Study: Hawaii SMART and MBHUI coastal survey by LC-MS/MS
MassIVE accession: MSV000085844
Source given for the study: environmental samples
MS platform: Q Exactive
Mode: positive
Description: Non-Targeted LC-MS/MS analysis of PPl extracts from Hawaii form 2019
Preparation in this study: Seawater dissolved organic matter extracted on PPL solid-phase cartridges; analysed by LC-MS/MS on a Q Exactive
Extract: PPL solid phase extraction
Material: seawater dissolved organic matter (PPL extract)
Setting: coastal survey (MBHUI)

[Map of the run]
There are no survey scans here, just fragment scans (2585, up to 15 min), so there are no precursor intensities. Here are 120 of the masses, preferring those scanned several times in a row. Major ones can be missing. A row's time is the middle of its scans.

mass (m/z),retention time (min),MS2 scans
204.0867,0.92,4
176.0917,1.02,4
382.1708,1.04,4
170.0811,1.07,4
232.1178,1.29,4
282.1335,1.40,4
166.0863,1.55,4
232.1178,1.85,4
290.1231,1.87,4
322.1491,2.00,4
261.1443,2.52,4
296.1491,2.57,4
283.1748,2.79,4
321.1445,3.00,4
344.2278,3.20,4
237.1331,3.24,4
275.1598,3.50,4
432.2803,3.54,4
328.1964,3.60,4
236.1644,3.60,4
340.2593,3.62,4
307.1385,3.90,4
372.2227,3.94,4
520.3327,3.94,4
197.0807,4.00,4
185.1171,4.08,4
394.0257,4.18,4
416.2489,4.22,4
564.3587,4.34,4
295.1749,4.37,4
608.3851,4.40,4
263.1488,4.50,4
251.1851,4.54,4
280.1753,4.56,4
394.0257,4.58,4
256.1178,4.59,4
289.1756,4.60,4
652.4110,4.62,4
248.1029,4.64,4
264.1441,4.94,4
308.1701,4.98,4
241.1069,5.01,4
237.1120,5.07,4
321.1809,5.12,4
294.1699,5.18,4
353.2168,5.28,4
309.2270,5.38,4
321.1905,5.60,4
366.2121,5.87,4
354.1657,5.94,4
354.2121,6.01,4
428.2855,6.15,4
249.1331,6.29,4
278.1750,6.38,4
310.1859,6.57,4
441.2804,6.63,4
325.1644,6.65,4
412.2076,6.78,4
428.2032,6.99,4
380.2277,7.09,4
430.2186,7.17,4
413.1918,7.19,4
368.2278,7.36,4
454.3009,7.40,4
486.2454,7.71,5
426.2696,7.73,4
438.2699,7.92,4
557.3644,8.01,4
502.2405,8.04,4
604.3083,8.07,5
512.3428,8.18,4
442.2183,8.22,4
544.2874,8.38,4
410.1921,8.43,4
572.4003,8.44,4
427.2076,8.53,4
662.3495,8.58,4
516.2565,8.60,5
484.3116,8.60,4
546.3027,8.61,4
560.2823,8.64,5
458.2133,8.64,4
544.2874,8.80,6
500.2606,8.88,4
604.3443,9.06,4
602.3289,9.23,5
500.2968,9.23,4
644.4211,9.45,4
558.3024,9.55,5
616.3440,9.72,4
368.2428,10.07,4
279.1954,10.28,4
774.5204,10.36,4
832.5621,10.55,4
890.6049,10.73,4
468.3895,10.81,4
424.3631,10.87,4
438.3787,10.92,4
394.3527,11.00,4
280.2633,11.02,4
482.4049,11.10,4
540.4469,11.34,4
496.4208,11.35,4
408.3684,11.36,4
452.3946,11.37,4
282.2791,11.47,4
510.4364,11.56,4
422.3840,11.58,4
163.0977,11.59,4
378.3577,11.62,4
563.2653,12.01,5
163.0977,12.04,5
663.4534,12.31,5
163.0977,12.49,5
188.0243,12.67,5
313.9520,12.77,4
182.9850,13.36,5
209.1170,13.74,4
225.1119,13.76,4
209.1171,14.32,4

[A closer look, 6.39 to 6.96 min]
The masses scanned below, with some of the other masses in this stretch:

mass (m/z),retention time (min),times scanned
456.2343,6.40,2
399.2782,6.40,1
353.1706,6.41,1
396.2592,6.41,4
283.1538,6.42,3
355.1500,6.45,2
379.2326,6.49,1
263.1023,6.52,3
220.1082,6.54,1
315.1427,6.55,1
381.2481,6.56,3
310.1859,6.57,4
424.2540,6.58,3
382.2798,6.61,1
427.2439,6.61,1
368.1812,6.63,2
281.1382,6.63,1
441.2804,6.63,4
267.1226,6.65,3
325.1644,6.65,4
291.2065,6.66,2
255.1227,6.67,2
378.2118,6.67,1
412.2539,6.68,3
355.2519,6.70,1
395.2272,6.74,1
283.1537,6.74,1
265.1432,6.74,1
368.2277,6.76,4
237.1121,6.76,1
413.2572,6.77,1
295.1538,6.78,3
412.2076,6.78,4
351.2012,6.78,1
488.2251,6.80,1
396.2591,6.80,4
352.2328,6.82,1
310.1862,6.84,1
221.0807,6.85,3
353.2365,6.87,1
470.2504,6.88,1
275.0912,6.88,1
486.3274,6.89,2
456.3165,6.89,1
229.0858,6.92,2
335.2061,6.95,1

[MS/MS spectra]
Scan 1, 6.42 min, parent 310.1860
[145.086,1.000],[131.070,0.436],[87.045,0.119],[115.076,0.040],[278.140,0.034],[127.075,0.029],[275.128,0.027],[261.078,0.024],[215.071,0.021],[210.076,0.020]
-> Ion C13H28NO7+, likely [M+NH4]+ of C13H24O7; structure open. Confidence 0.96.
Peaks: 87.045 C4H7O2+; 115.076 C6H11O2+ (C7H17NO5 lost); 131.070 C6H11O3+ (C7H17NO4 lost); 145.086 C7H13O3+ (C6H15NO4 lost)

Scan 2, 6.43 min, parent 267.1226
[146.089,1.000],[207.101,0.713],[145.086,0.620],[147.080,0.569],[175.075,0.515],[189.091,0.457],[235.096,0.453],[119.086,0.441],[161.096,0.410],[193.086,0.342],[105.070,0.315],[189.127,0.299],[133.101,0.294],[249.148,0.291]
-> Ion formula C14H19O5+; adduct and structure open. Confidence 0.95.
Peaks: 105.070 C8H9+ (C6H10O5 lost); 119.086 C9H11+ (C5H8O5 lost); 133.101 C10H13+ (C4H6O5 lost); 145.086 C7H13O3+ (C7H6O2 lost); 147.080 C10H11O+ (C4H8O4 lost); 161.096 C11H13O+ (C3H6O4 lost); 175.075 C11H11O2+ (C3H8O3 lost); 189.091 C12H13O2+ (C2H6O3 lost); 189.127 C13H17O+ (CH2O4 lost); 193.086 C11H13O3+ (C3H6O2 lost); 207.101 C12H15O3+ (C2H4O2 lost)

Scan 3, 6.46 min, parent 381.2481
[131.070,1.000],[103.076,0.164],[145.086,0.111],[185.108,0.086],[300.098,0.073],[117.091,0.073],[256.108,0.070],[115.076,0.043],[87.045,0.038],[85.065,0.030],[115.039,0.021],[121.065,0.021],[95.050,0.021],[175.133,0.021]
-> Ion C18H37O8+, likely [M+H]+ of C18H36O8; structure open. Confidence 0.83.
Peaks: 103.076 C5H11O2+; 115.076 C6H11O2+; 117.091 C6H13O2+; 131.070 C6H11O3+; 145.086 C7H13O3+
Ranked candidates for C18H36O8 [M+H]+: CC(O)COC(C)COC(C)COC(C)COC(C)COC(C)C(=O)O (in silico), p=0.08; CC(O)COC(C)COC(C)COC(C)C(=O)OC(C)COC(C)CO, p=0.04; not listed, p=0.88

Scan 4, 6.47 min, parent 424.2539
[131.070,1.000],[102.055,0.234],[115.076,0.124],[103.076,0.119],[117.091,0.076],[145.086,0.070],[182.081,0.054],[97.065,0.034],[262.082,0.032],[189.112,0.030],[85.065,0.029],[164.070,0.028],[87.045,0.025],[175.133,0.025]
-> Best ion formula, uncertain: C19H38NO9+. Confidence 0.56.
Peaks: 102.055 C4H8NO2+; 103.076 C5H11O2+; 115.076 C6H11O2+; 117.091 C6H13O2+; 131.070 C6H11O3+; 145.086 C7H13O3+; 182.081 C9H12NO3+

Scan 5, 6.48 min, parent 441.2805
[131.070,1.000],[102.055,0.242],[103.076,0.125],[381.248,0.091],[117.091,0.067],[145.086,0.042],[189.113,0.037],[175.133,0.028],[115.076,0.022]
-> By mass alone: 131.070 C6H11O3+, 117.091 C6H13O2+, 103.076 C5H11O2+, 102.055 C4H8NO2+. Candidate ion formulas, none certain: C19H41N2O9+ 0.33. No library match.

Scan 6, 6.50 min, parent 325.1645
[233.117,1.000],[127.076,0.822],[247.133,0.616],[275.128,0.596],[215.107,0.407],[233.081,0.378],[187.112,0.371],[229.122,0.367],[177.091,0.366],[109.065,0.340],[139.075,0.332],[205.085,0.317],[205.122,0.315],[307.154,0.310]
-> Ion C17H25O6+, likely [M+H]+ of C17H24O6; structure open. Confidence 0.75.
Peaks: 109.065 C7H9O+; 127.076 C7H11O2+ (C10H14O4 lost); 139.075 C8H11O2+ (C9H14O4 lost); 177.091 C11H13O2+ (C6H12O4 lost); 187.112 C13H15O+ (C4H10O5 lost); 205.122 C13H17O2+ (C4H8O4 lost); 215.107 C14H15O2+; 229.122 C15H17O2+; 233.117 C14H17O3+ (C3H8O3 lost); 247.133 C15H19O3+ (C2H6O3 lost); 275.128 C16H19O4+; 307.154 C17H23O5+ (H2O lost)

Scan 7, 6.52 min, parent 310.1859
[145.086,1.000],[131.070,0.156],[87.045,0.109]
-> Ion formula C13H28NO7+; adduct and structure open. Confidence 0.92.
Peaks: 87.045 C4H7O2+; 131.070 C6H11O3+ (C7H17NO4 lost); 145.086 C7H13O3+ (C6H15NO4 lost)

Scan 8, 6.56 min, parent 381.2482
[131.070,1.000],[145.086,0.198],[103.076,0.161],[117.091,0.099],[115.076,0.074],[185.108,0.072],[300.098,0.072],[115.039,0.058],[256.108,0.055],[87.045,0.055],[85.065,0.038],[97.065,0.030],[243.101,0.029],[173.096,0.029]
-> Ion C18H37O8+, likely [M+H]+ of C18H36O8; structure open. Confidence 0.82.
Peaks: 87.045 C4H7O2+; 103.076 C5H11O2+; 115.039 C5H7O3+; 115.076 C6H11O2+; 117.091 C6H13O2+; 131.070 C6H11O3+; 145.086 C7H13O3+
Ranked candidates for C18H36O8 [M+H]+: CC(O)COC(C)COC(C)COC(C)COC(C)COC(C)C(=O)O (in silico), p=0.08; CC(O)COC(C)COC(C)COC(C)C(=O)OC(C)COC(C)CO, p=0.04; not listed, p=0.88

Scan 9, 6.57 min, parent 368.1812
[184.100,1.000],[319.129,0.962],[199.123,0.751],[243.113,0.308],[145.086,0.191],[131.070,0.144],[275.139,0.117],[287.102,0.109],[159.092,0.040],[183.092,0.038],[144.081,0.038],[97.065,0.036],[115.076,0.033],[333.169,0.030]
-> By mass alone: 145.086 C7H13O3+, 131.070 C6H11O3+. Formula: undetermined. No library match.

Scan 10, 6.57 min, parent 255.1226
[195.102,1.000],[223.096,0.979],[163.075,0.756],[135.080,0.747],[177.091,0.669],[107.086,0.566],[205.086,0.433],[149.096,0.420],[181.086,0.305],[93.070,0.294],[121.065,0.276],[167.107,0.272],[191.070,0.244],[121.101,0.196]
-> Ion C13H19O5+, likely [M+H]+ of C13H18O5; structure open. Confidence 0.89.
Peaks: 93.070 C7H9+ (C6H10O5 lost); 107.086 C8H11+ (C5H8O5 lost); 121.065 C8H9O+ (C5H10O4 lost); 121.101 C9H13+ (C4H6O5 lost); 135.080 C9H11O+ (C4H8O4 lost); 149.096 C10H13O+ (C3H6O4 lost); 163.075 C10H11O2+ (C3H8O3 lost); 167.107 C10H15O2+ (C3H4O3 lost); 177.091 C11H13O2+ (C2H6O3 lost); 181.086 C10H13O3+ (C3H6O2 lost); 191.070 C11H11O3+; 195.102 C11H15O3+ (C2H4O2 lost); 205.086 C12H13O3+; 223.096 C12H15O4+ (CH4O lost)

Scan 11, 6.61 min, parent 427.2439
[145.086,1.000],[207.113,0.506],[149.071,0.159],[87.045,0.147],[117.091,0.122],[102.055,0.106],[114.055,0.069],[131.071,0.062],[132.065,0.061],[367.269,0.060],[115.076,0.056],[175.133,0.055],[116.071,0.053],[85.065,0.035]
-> Candidate ion formulas, none certain: C21H35N2O7+ 0.55. If right, neutral C21H34N2O7, [M+H]+. Assuming C21H35N2O7+: assigned ions: 207.113 C11H15N2O2+, 175.133 C9H19O3+, 149.071 C8H9N2O+, 145.086 C7H13O3+, 132.065 C5H10NO3+, 131.071 C6H11O3+, 117.091 C6H13O2+, 116.071 C5H10NO2+, 115.076 C6H11O2+, 114.055 C5H8NO2+, 102.055 C4H8NO2+, 87.045 C4H7O2+. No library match.

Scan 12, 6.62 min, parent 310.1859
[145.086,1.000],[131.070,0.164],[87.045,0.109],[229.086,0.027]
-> Ion C13H28NO7+, likely [M+NH4]+ of C13H24O7; structure open. Confidence 0.96.
Peaks: 87.045 C4H7O2+; 131.070 C6H11O3+ (C7H17NO4 lost); 145.086 C7H13O3+ (C6H15NO4 lost)

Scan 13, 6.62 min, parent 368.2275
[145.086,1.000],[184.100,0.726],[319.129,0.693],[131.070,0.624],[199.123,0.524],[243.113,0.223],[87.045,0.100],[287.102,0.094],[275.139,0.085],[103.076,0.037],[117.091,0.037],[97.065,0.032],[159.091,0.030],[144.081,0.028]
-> Ion C16H34NO8+, likely [M+NH4]+ of C16H30O8; structure open. Some main peaks are unassigned, so the spectrum may be mixed.

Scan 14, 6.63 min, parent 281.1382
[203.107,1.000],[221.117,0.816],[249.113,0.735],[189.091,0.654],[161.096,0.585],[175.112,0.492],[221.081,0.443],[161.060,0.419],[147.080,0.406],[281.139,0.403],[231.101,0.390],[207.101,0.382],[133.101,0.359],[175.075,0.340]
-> Ion formula C15H21O5+; adduct and structure open. Confidence 1.00.
Peaks: 133.101 C10H13+ (C5H8O5 lost); 147.080 C10H11O+ (C5H10O4 lost); 161.060 C10H9O2+ (C5H12O3 lost); 161.096 C11H13O+ (C4H8O4 lost); 175.075 C11H11O2+ (C4H10O3 lost); 175.112 C12H15O+ (C3H6O4 lost); 189.091 C12H13O2+ (C3H8O3 lost); 203.107 C13H15O2+ (C2H6O3 lost); 207.101 C12H15O3+ (C3H6O2 lost); 221.081 C12H13O4+ (C3H8O lost); 231.101 C14H15O3+; 249.113 C14H17O4+ (CH4O lost); 281.139 C15H21O5+ precursor

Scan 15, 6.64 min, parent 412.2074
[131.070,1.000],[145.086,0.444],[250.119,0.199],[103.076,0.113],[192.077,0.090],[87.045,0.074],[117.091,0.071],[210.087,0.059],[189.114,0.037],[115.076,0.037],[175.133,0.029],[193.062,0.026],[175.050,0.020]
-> By mass alone: 145.086 C7H13O3+, 131.070 C6H11O3+, 117.091 C6H13O2+, 103.076 C5H11O2+, 87.045 C4H7O2+. Formula: undetermined. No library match.

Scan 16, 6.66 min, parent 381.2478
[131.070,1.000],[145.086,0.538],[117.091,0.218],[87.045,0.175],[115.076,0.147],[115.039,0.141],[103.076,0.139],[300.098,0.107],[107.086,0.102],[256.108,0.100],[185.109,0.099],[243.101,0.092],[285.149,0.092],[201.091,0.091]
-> Best ion formula, uncertain: C18H37O8+. Confidence 0.54.
Peaks: 87.045 C4H7O2+; 103.076 C5H11O2+; 107.086 C8H11+; 115.039 C5H7O3+; 115.076 C6H11O2+; 117.091 C6H13O2+; 131.070 C6H11O3+; 145.086 C7H13O3+; 201.091 C13H13O2+

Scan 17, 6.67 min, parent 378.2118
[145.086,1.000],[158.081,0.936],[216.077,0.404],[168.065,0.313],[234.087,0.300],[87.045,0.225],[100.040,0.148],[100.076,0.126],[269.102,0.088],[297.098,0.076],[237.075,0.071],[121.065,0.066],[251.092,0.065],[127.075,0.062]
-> Best ion formula, uncertain: C17H32NO8+. This spectrum alone may not be enough to confirm it. Confidence 0.60.
Peaks: 87.045 C4H7O2+; 121.065 C8H9O+; 127.075 C7H11O2+; 145.086 C7H13O3+; 158.081 C7H12NO3+; 168.065 C8H10NO3+

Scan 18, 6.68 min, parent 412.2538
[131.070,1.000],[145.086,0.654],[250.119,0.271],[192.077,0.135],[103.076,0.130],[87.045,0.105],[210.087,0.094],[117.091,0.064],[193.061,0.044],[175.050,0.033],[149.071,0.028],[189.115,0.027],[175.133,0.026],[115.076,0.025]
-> Ion C18H38NO9+, likely [M+NH4]+ of C18H34O9; structure open. A better scan would help confirm this. Confidence 0.83.
Peaks: 87.045 C4H7O2+; 103.076 C5H11O2+; 117.091 C6H13O2+; 131.070 C6H11O3+; 145.086 C7H13O3+

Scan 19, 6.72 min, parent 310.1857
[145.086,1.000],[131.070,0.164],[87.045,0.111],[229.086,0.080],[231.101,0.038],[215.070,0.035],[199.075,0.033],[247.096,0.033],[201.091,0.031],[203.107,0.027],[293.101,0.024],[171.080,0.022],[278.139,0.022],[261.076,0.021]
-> Ion C13H28NO7+, likely [M+NH4]+ of C13H24O7; structure open. Confidence 0.94.
Peaks: 87.045 C4H7O2+; 131.070 C6H11O3+ (C7H17NO4 lost); 145.086 C7H13O3+ (C6H15NO4 lost)

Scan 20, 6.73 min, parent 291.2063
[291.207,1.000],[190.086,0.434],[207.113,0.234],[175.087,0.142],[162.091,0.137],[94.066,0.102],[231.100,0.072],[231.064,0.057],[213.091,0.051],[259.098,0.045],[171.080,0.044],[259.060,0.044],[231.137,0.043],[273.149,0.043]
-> Ion C17H27N2O2+, likely [M+H]+ of C17H26N2O2; structure open. Confidence 0.84.
Peaks: 94.066 C6H8N+ (C11H19NO2 lost); 162.091 C10H12NO+ (C7H15NO lost); 175.087 C10H11N2O+ (C7H16O lost); 190.086 C11H12NO2+ (C6H15N lost); 207.113 C11H15N2O2+ (C6H12 lost); 291.207 C17H27N2O2+ precursor

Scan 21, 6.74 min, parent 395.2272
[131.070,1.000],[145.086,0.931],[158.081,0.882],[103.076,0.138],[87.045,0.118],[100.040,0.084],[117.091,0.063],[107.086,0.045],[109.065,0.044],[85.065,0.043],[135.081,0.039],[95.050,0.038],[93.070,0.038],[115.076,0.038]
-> Appears at about the same time as scan 18, and together they fit one molecule, C18H34O9, as [M+NH4]+ there and [M+H]+ here. That would make the ion C18H35O9+.
Peaks: 85.065 C5H9O+; 87.045 C4H7O2+; 103.076 C5H11O2+; 107.086 C8H11+; 109.065 C7H9O+; 117.091 C6H13O2+; 131.070 C6H11O3+; 145.086 C7H13O3+

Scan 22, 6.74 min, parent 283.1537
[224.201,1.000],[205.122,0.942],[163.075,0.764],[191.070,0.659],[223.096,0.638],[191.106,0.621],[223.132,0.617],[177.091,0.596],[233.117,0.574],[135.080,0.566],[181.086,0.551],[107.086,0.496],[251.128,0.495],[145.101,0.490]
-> Ion C15H23O5+, likely [M+H]+ of C15H22O5; structure open. Confidence 0.94.
Peaks: 107.086 C8H11+ (C7H12O5 lost); 135.080 C9H11O+ (C6H12O4 lost); 145.101 C11H13+ (C4H10O5 lost); 163.075 C10H11O2+ (C5H12O3 lost); 177.091 C11H13O2+ (C4H10O3 lost); 181.086 C10H13O3+ (C5H10O2 lost); 191.106 C12H15O2+ (C3H8O3 lost); 205.122 C13H17O2+ (C2H6O3 lost); 233.117 C14H17O3+; 251.128 C14H19O4+ (CH4O lost)

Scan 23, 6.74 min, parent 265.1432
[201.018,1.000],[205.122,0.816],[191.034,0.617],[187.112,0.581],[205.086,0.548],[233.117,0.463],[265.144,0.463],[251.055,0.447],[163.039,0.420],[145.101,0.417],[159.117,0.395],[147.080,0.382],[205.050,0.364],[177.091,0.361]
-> Ion formula C15H21O4+; adduct and structure open. Confidence 1.00.
Peaks: 145.101 C11H13+ (C4H8O4 lost); 147.080 C10H11O+ (C5H10O3 lost); 159.117 C12H15+ (C3H6O4 lost); 163.039 C9H7O3+ (C6H14O lost); 177.091 C11H13O2+ (C4H8O2 lost); 187.112 C13H15O+ (C2H6O3 lost); 205.086 C12H13O3+ (C3H8O lost); 205.122 C13H17O2+ (C2H4O2 lost); 233.117 C14H17O3+ (CH4O lost); 265.144 C15H21O4+ precursor

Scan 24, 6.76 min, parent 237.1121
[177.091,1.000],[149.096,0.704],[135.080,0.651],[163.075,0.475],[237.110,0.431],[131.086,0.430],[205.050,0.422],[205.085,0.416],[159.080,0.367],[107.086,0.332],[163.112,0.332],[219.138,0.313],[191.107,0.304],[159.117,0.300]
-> Ion formula C13H17O4+; adduct and structure open. Confidence 1.00.
Peaks: 107.086 C8H11+ (C5H6O4 lost); 131.086 C10H11+ (C3H6O4 lost); 135.080 C9H11O+ (C4H6O3 lost); 149.096 C10H13O+ (C3H4O3 lost); 159.080 C11H11O+ (C2H6O3 lost); 159.117 C12H15+ (CH2O4 lost); 163.075 C10H11O2+ (C3H6O2 lost); 163.112 C11H15O+ (C2H2O3 lost); 177.091 C11H13O2+ (C2H4O2 lost); 191.107 C12H15O2+ (CH2O2 lost); 237.110 C13H17O4+ precursor

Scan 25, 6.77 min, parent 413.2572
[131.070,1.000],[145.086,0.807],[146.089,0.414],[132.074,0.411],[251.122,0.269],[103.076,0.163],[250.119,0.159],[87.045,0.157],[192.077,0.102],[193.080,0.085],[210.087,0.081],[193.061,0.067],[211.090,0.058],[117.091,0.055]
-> By mass alone: 145.086 C7H13O3+, 131.070 C6H11O3+, 117.091 C6H13O2+, 103.076 C5H11O2+, 87.045 C4H7O2+. Formula: undetermined. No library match.

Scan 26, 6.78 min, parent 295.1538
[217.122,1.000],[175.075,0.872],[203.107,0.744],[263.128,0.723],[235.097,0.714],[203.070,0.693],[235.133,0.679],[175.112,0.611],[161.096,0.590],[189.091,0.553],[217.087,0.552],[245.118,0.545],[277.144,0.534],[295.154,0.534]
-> Ion C16H23O5+, likely [M+H]+ of C16H22O5; structure open. Confidence 0.87.
Peaks: 161.096 C11H13O+ (C5H10O4 lost); 175.075 C11H11O2+ (C5H12O3 lost); 175.112 C12H15O+ (C4H8O4 lost); 189.091 C12H13O2+ (C4H10O3 lost); 203.107 C13H15O2+ (C3H8O3 lost); 217.087 C13H13O3+; 217.122 C14H17O2+ (C2H6O3 lost); 235.097 C13H15O4+ (C3H8O lost); 235.133 C14H19O3+ (C2H4O2 lost); 245.118 C15H17O3+; 263.128 C15H19O4+ (CH4O lost); 277.144 C16H21O4+ (H2O lost); 295.154 C16H23O5+ precursor

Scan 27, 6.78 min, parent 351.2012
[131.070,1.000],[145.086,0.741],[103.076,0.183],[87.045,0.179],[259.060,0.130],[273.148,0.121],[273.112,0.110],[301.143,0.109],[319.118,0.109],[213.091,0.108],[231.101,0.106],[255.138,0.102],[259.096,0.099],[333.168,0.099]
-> Comes out with scan 13, and the two masses fit one molecule, C16H30O8, as [M+NH4]+ there and [M+H]+ here. That would make the ion C16H31O8+.
Peaks: 87.045 C4H7O2+; 103.076 C5H11O2+; 131.070 C6H11O3+; 145.086 C7H13O3+

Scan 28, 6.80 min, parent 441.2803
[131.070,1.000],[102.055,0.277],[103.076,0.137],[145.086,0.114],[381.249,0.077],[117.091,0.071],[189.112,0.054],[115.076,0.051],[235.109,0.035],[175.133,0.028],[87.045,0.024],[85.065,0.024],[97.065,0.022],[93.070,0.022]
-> By mass alone: 145.086 C7H13O3+, 131.070 C6H11O3+, 117.091 C6H13O2+, 115.076 C6H11O2+, 103.076 C5H11O2+, 102.055 C4H8NO2+. Candidate ion formulas, none certain: C19H41N2O9+ 0.18. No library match.

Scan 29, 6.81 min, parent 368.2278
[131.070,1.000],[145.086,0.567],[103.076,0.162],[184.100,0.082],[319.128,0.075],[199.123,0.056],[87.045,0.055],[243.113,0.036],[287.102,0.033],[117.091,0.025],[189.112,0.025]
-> Ion C16H34NO8+, likely [M+NH4]+ of C16H30O8; structure open. Confidence 0.88.
Peaks: 87.045 C4H7O2+; 103.076 C5H11O2+; 131.070 C6H11O3+; 145.086 C7H13O3+

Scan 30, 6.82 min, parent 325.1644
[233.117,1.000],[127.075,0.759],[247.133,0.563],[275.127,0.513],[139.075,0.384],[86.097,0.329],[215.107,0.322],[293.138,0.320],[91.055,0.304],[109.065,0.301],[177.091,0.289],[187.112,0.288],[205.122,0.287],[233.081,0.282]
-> By mass alone: 127.075 C7H11O2+, 109.065 C7H9O+, 91.055 C7H7+, 86.097 C5H12N+. Formula: undetermined. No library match.

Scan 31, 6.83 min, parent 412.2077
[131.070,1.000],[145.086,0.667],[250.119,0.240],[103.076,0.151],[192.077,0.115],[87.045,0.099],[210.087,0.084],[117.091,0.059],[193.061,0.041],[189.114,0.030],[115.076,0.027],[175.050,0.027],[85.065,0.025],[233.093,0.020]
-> By mass alone: 145.086 C7H13O3+, 131.070 C6H11O3+, 117.091 C6H13O2+, 103.076 C5H11O2+, 87.045 C4H7O2+. Formula: undetermined. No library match.

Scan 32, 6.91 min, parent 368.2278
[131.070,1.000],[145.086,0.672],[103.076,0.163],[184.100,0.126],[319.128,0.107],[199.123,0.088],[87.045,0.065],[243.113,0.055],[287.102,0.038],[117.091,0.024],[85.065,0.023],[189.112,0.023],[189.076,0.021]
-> Ion C16H34NO8+, likely [M+NH4]+ of C16H30O8; structure open. Confidence 0.89.
Peaks: 87.045 C4H7O2+; 103.076 C5H11O2+; 131.070 C6H11O3+; 145.086 C7H13O3+

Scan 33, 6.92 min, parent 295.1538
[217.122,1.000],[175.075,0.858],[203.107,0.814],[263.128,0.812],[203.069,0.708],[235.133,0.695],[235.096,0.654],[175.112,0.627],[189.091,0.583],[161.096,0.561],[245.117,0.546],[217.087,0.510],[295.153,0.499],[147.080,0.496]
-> Ion C16H23O5+, likely [M+H]+ of C16H22O5; structure open. Confidence 0.87.
Peaks: 147.080 C10H11O+ (C6H12O4 lost); 161.096 C11H13O+ (C5H10O4 lost); 175.075 C11H11O2+ (C5H12O3 lost); 175.112 C12H15O+ (C4H8O4 lost); 189.091 C12H13O2+ (C4H10O3 lost); 203.107 C13H15O2+ (C3H8O3 lost); 217.087 C13H13O3+; 217.122 C14H17O2+ (C2H6O3 lost); 235.096 C13H15O4+ (C3H8O lost); 235.133 C14H19O3+ (C2H4O2 lost); 245.117 C15H17O3+; 263.128 C15H19O4+ (CH4O lost); 295.153 C16H23O5+ precursor

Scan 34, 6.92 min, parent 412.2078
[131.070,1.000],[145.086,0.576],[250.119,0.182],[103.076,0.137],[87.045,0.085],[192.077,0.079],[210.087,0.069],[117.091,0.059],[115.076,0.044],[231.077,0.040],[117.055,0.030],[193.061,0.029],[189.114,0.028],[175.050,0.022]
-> By mass alone: 145.086 C7H13O3+, 131.070 C6H11O3+, 117.091 C6H13O2+, 103.076 C5H11O2+, 87.045 C4H7O2+. Formula: undetermined. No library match.

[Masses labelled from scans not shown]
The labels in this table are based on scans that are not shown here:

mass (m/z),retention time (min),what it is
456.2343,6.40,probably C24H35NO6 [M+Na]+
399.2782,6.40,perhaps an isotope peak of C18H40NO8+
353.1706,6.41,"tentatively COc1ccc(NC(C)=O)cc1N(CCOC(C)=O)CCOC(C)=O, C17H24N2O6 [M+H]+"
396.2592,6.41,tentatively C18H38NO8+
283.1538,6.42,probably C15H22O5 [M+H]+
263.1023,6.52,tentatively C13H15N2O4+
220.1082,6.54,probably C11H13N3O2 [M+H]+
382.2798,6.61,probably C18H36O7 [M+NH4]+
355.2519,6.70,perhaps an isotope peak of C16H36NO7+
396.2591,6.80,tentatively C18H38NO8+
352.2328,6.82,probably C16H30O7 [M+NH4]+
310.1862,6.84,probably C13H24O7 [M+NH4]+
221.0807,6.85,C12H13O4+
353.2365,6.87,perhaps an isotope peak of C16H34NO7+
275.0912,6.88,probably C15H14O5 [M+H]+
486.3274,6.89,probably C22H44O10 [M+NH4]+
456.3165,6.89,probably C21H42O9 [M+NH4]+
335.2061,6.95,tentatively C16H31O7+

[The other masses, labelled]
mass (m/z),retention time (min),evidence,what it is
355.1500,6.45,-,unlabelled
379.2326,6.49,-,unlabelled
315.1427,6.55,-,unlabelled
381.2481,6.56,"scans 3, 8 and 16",probably C18H36O8 [M+H]+
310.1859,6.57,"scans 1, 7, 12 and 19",probably C13H24O7 [M+NH4]+
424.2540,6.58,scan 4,tentatively C19H38NO9+
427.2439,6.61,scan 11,unlabelled
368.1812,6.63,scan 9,unlabelled
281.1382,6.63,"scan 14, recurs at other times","C15H21O5+ (perhaps background, or a peak's tail)"
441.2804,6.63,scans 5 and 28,unlabelled
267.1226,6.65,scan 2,C14H19O5+
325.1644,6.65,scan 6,probably C17H24O6 [M+H]+
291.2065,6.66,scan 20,probably C17H26N2O2 [M+H]+
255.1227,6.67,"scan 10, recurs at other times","probably C13H18O5 [M+H]+ (perhaps background, or a peak's tail)"
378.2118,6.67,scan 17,tentatively C17H32NO8+
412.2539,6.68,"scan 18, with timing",probably [M+NH4]+ of the molecule that gives 395.2272 (C18H34O9)
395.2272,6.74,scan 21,probably C18H34O9 [M+H]+
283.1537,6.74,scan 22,probably C15H22O5 [M+H]+
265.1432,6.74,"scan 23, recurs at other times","C15H21O4+ (perhaps background, or a peak's tail)"
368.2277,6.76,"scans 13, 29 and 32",probably C16H30O8 [M+NH4]+ (the spectrum may be mixed)
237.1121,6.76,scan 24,C13H17O4+
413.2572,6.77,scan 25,unlabelled
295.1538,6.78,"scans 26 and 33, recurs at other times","probably C16H22O5 [M+H]+ (perhaps background, or a peak's tail)"
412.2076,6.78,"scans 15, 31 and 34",unlabelled
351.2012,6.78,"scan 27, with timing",probably [M+H]+ of the molecule that gives 368.2277 (C16H30O8)
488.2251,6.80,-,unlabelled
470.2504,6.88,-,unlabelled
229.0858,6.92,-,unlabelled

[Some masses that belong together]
- At 6.74 min, 2 masses probably come from one molecule, C18H34O9: 395.2272 [M+H]+ and 412.2539 [M+NH4]+.
- At 6.76 min, 2 masses probably come from one molecule, C16H30O8: 368.2277 [M+NH4]+ and 351.2012 [M+H]+.